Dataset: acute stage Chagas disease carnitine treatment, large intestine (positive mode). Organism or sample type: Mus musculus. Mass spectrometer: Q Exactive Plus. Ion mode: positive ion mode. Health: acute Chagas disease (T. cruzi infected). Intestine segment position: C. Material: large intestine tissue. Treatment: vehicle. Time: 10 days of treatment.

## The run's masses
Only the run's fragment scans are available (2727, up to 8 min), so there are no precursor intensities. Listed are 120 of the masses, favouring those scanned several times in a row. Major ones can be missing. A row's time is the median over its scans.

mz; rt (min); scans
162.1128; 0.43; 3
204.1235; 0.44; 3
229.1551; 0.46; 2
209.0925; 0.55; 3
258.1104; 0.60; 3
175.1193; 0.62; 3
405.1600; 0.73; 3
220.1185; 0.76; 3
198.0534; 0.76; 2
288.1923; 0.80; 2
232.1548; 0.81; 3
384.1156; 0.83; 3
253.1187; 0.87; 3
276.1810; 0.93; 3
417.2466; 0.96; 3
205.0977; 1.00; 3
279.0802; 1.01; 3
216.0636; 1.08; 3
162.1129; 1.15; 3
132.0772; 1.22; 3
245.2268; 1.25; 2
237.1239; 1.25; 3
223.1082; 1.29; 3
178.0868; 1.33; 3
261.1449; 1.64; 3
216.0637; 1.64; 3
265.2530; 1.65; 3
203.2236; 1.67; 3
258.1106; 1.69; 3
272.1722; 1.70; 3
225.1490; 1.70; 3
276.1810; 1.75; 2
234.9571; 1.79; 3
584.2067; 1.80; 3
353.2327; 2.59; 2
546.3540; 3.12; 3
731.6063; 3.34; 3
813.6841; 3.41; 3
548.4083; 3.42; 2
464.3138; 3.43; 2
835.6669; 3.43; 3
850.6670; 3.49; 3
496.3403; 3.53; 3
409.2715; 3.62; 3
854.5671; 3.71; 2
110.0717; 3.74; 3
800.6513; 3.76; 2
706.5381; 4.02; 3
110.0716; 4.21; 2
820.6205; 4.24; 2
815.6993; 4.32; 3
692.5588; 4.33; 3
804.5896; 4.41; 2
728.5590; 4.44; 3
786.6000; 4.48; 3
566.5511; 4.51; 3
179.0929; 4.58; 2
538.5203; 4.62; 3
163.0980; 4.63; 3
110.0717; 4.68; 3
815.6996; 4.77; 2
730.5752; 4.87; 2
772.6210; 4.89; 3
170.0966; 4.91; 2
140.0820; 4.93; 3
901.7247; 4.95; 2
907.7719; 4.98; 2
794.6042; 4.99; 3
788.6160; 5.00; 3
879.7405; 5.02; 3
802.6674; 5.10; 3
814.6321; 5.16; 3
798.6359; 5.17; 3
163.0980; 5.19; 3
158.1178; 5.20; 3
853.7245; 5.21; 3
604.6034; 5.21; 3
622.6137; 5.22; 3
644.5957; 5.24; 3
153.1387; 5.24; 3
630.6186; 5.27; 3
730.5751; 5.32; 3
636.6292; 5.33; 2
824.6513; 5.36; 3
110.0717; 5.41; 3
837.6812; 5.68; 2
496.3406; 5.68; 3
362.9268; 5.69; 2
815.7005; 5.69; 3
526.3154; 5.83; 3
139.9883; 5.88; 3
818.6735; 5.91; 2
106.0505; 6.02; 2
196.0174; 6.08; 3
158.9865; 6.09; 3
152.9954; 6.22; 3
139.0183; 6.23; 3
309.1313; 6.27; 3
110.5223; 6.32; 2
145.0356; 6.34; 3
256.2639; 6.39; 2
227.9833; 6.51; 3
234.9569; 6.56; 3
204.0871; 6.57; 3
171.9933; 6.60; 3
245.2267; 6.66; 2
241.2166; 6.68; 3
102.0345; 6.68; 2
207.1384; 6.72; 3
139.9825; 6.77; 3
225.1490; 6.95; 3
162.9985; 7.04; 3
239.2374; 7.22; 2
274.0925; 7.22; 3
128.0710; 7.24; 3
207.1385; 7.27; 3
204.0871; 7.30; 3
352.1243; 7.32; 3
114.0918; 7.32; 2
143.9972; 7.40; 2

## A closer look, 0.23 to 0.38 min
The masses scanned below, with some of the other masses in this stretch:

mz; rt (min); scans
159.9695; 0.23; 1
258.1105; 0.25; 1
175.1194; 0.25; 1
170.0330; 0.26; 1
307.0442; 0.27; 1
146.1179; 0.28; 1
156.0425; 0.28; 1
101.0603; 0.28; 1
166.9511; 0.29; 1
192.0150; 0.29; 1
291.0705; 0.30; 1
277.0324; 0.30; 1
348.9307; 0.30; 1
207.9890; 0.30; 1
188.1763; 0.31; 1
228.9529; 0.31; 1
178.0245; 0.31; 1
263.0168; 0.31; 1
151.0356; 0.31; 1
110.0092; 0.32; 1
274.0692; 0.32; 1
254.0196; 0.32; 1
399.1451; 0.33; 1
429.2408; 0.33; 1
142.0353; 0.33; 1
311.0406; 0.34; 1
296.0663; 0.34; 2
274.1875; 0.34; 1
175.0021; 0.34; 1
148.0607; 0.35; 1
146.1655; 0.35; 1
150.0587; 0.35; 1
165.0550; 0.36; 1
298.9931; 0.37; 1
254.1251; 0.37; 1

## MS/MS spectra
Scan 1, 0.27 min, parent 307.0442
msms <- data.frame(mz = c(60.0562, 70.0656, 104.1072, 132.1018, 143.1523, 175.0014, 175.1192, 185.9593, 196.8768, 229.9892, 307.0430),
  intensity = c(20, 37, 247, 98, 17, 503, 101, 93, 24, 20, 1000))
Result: Ion formula probably C10H12KN4O5+. Another ion of the same compound would help confirm this.

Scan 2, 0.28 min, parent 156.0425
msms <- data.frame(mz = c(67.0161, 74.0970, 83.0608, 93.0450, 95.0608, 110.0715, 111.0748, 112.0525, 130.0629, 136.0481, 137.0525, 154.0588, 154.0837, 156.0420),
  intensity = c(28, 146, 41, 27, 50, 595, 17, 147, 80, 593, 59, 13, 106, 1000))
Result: Ion formula C5H11KNO2+; adduct and structure open. Another ion of the same compound would help confirm this. Much of the strong signal is not assigned to this ion.

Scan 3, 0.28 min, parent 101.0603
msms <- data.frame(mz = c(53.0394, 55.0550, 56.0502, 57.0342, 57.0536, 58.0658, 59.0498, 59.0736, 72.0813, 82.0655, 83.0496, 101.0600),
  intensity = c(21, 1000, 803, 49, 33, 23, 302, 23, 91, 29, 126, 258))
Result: Likely formula C5H8O2 ([M+H]+, ion C5H9O2+). Confidence 0.98.
Structure candidates for C5H8O2 [M+H]+, most likely first: 5-valerolactone, O=C1CCCCO1: 25%; 4-pentenoic acid, C=CCCC(=O)O: 5%; Gamma-Valerolactone, CC1CCC(=O)O1: 5%; Glutaraldehyde, O=CCCCC=O: 3%; other: 62%
Peaks: 55.0550: C4H7+ (CH2O2 lost); 57.0342: C3H5O+ (C2H4O lost); 59.0498: C3H7O+ (C2H2O lost); 83.0496: C5H7O+ (H2O lost); 101.0600: precursor

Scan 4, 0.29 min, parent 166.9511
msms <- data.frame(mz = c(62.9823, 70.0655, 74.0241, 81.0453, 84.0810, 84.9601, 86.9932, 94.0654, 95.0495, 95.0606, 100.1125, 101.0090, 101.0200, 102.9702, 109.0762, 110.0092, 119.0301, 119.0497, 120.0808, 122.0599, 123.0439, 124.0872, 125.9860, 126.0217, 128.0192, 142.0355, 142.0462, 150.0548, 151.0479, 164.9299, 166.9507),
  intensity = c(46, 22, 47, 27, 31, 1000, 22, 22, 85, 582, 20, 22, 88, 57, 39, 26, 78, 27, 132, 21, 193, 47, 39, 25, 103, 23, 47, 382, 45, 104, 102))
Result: Unassigned.

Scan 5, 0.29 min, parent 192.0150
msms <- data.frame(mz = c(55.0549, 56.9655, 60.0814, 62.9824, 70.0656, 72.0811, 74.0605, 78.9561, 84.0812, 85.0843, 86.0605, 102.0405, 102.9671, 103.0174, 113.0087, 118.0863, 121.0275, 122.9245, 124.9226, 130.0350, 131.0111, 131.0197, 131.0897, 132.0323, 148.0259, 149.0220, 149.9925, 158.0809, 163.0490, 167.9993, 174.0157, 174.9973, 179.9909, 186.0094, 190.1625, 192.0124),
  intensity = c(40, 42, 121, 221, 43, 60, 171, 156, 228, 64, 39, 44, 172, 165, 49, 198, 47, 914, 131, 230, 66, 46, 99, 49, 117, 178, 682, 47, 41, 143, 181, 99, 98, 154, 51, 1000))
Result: Neutral losses: CO2 to 148.0259.

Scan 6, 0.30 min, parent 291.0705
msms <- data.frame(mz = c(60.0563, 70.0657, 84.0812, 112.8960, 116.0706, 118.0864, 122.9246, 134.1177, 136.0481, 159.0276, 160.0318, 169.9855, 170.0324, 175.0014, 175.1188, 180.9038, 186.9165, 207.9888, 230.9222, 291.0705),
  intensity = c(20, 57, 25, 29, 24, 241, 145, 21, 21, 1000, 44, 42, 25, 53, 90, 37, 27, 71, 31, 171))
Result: [M+Na]+ of C10H12N4O5; best candidate, uncertain: Inosine, O=c1nc[nH]c2c1ncn2C1OC(CO)C(O)C1O. Confidence 0.69. Class: Purine nucleosides.
Structure candidates for C10H12N4O5 [M+Na]+, most likely first: Inosine, O=c1nc[nH]c2c1ncn2C1OC(CO)C(O)C1O: 69%; Allopurinol riboside, OCC1OC(n2ncc3c(O)ncnc32)C(O)C1O: 4%; other: 27%
Peaks: 70.0657: C4H8N+; 159.0276: C5H4N4NaO+; 175.0014: C7H4NaO4+; 291.0705: precursor

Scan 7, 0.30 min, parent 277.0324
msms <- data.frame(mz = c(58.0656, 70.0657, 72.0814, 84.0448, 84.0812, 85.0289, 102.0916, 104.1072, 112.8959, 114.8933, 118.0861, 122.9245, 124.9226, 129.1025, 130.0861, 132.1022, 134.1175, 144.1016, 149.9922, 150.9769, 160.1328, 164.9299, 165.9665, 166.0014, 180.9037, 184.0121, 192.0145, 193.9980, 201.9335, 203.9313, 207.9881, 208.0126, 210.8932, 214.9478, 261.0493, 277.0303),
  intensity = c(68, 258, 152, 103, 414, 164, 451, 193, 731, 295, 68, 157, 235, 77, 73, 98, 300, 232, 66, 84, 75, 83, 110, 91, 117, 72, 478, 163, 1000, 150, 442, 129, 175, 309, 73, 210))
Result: Small ions: 85.0289 C4H5O2+, 84.0448 C4H6NO+, 72.0814 C4H10N+, 70.0657 C4H8N+, 58.0656 C3H8N+. Possible markers: 70.0657 (proline immonium).

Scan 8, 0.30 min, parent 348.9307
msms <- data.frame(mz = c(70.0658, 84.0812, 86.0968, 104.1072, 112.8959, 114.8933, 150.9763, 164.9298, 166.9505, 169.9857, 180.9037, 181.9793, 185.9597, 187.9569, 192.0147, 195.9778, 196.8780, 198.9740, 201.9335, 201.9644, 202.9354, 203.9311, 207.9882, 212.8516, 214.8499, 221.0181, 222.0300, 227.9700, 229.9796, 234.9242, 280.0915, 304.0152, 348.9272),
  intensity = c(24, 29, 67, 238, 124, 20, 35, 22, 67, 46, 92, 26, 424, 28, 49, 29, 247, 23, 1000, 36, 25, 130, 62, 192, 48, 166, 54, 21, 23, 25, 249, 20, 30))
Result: Reads as inorganic or metal-containing ion. Confidence 0.80.

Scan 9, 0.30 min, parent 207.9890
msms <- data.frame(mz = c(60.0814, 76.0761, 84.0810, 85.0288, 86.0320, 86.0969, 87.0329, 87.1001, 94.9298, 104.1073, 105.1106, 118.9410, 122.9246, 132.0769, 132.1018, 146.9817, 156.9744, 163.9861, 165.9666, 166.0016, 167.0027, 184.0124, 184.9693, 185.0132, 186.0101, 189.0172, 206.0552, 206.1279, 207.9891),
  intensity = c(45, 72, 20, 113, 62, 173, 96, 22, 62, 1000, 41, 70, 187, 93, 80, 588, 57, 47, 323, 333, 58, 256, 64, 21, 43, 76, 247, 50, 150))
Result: Unknown.

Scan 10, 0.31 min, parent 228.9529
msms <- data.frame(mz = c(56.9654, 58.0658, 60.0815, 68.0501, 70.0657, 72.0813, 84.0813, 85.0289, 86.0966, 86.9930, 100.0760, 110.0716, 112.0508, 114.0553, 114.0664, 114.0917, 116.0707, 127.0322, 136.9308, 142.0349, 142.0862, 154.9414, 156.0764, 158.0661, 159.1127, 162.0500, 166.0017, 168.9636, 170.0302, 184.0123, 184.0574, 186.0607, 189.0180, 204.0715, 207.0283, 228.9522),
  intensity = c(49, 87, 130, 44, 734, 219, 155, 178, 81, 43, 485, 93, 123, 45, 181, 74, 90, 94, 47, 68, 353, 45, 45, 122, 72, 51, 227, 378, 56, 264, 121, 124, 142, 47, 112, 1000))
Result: No annotation.

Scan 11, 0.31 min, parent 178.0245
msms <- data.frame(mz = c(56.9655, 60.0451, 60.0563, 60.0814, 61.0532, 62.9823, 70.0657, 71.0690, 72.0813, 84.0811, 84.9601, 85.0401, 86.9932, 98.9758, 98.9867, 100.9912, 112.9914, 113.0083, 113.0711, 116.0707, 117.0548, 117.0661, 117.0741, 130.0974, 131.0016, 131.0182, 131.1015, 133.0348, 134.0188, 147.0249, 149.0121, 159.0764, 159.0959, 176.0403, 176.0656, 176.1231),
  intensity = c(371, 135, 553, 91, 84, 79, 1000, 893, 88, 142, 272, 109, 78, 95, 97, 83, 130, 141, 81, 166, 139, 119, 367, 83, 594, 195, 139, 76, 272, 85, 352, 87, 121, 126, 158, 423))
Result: Small ions: 85.0401 C3H5N2O+.

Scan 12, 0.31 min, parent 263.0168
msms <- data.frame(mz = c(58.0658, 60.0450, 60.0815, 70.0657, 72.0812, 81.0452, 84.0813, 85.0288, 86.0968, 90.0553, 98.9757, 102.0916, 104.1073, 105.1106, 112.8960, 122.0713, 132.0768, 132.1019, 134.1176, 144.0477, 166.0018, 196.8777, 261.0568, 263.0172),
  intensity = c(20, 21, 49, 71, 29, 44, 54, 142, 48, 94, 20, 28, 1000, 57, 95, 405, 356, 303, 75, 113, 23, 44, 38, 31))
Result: Small ions: 85.0288 C4H5O2+.

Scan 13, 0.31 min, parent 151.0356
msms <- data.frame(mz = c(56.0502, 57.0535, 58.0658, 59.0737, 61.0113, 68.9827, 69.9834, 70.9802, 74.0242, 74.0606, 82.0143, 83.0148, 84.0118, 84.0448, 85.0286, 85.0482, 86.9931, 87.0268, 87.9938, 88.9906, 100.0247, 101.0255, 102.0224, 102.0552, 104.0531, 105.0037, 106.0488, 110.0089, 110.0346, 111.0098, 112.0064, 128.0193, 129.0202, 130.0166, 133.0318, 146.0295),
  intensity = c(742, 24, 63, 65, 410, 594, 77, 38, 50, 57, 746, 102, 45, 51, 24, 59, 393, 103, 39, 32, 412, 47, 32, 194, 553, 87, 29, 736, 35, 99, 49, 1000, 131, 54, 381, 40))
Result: Small ions: 84.0448 C4H6NO+, 74.0242 C2H4NO2+.

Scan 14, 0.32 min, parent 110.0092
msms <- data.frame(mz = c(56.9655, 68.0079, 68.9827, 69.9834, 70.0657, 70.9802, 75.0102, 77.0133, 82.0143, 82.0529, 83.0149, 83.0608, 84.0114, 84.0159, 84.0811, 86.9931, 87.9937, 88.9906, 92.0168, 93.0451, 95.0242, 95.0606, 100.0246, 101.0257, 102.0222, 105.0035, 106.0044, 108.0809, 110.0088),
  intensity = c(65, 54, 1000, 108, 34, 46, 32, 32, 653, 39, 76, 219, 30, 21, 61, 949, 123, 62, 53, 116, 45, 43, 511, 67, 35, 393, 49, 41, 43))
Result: Probably not a sample metabolite as such: magnesium adduct ion, MgC3H4NO2+. Confidence 0.88.

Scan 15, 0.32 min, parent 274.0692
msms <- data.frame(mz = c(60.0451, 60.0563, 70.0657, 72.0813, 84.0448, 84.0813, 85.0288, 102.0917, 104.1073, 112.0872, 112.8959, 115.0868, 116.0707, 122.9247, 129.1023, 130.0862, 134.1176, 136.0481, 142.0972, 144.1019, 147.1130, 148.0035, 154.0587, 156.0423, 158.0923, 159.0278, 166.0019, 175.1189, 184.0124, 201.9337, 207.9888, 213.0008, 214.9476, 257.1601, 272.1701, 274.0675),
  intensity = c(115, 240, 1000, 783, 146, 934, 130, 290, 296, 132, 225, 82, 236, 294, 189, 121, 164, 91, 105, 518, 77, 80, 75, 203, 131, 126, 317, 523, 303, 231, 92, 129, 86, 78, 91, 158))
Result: Ion formula probably C9H17KNO6+. Another ion of the same compound would help confirm this. Confidence 0.61.
Peaks: 60.0451: C2H6NO+; 70.0657: C4H8N+; 72.0813: C4H10N+; 84.0448: C4H6NO+; 84.0813: C5H10N+; 85.0288: C4H5O2+; 102.0917: C5H12NO+; 104.1073: C5H14NO+; 116.0707: C5H10NO2+; 130.0862: C6H12NO2+; 134.1176: C6H16NO2+; 144.1019: C7H14NO2+; 156.0423: C5H11KNO2+; 274.0675: precursor

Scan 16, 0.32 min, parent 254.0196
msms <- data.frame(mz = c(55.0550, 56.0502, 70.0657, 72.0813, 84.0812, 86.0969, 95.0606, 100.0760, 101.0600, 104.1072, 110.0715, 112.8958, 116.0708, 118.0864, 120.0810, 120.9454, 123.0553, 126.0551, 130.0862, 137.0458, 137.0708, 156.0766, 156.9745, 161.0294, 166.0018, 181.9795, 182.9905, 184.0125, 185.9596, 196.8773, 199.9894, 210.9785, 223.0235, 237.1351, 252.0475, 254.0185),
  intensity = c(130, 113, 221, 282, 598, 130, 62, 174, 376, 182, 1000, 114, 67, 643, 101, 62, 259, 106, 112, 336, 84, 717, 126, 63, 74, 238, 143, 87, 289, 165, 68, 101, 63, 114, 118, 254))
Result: No confident match or formula.

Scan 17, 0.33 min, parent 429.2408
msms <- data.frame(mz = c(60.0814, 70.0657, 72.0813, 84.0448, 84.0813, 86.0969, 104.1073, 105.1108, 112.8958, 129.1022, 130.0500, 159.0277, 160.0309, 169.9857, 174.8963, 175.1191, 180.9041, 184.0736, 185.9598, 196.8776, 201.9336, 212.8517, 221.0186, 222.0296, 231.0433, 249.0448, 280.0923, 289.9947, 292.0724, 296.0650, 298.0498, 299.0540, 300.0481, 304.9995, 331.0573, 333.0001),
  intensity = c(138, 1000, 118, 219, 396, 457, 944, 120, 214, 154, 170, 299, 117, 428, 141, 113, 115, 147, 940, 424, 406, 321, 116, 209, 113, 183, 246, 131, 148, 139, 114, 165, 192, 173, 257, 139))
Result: Small ions: 130.0500 C5H8NO3+, 104.1073 C5H14NO+, 86.0969 C5H12N+, 84.0813 C5H10N+, 84.0448 C4H6NO+, 72.0813 C4H10N+, 70.0657 C4H8N+, 60.0814 C3H10N+. Possible markers: 104.1073 (choline), 84.0813 (lysine or pipecolate immonium), 84.0448 (glutamate or glutamine fragment).

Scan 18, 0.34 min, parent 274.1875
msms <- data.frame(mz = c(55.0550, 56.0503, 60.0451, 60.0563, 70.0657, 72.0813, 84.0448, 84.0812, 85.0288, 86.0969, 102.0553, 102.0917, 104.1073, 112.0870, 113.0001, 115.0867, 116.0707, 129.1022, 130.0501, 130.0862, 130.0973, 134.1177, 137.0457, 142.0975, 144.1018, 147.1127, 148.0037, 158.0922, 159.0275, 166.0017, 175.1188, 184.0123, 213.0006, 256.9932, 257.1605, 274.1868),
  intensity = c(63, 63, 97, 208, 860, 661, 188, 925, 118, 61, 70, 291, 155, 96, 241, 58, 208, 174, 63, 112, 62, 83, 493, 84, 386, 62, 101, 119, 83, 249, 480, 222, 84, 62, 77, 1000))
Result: Ion formula probably C11H24N5O3+. Confidence 0.90. Class: Carboxylic acids and derivatives.
Peaks: 55.0550: C4H7+; 56.0503: C3H6N+; 60.0451: C2H6NO+; 70.0657: C4H8N+; 72.0813: C4H10N+; 84.0448: C4H6NO+; 84.0812: C5H10N+; 85.0288: C4H5O2+; 86.0969: C5H12N+; 102.0553: C4H8NO2+; 102.0917: C5H12NO+; 104.1073: C5H14NO+; 112.0870: C5H10N3+; 115.0867: C5H11N2O+; 116.0707: C5H10NO2+; 129.1022: C6H13N2O+; 130.0501: C5H8NO3+; 130.0862: C6H12NO2+; 130.0973: C5H12N3O+; 134.1177: C6H16NO2+; 137.0457: C5H5N4O+; 142.0975: C6H12N3O+; 144.1018: C7H14NO2+; 147.1127: C6H15N2O2+; 158.0922: C6H12N3O2+; 175.1188: C6H15N4O2+ (C5H9NO lost); 257.1605: C11H21N4O3+ (NH3 lost); 274.1868: precursor

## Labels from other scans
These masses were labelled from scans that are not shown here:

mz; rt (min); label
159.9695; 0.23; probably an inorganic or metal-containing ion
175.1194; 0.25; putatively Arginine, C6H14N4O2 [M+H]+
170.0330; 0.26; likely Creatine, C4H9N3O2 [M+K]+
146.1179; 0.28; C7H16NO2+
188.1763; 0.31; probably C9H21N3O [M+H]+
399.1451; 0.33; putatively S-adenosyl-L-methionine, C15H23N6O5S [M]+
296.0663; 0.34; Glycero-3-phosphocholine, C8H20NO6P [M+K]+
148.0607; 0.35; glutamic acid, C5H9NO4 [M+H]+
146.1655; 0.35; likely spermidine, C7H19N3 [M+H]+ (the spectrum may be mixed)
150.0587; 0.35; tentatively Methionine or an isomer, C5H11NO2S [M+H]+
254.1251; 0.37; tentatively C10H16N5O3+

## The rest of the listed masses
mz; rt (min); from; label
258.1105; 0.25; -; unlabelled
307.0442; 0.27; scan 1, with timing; probably [M+K]+ of the molecule that gives 291.0705 (tentatively Inosine)
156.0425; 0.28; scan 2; probably C5H11KNO2+ (the spectrum may be mixed)
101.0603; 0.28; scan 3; probably C5H8O2 [M+H]+
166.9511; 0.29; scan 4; unlabelled
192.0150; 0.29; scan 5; unlabelled
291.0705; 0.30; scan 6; tentatively Inosine, C10H12N4O5 [M+Na]+
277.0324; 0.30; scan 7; unlabelled
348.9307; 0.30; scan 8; probably an inorganic or metal-containing ion
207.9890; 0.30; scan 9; unlabelled
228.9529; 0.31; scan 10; unlabelled
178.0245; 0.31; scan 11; unlabelled
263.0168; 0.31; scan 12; unlabelled
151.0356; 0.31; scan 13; unlabelled
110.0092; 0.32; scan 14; probably a magnesium adduct ion
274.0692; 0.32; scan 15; tentatively C9H17KNO6+
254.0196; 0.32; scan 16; unlabelled
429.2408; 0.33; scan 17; unlabelled
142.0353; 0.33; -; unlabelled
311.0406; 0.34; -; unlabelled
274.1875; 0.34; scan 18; tentatively C11H24N5O3+
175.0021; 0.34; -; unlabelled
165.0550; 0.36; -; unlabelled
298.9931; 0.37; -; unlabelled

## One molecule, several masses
- At 0.30 min, 2 masses probably come from one molecule, tentatively Inosine (C10H12N4O5): 291.0705 [M+Na]+ and 307.0442 [M+K]+.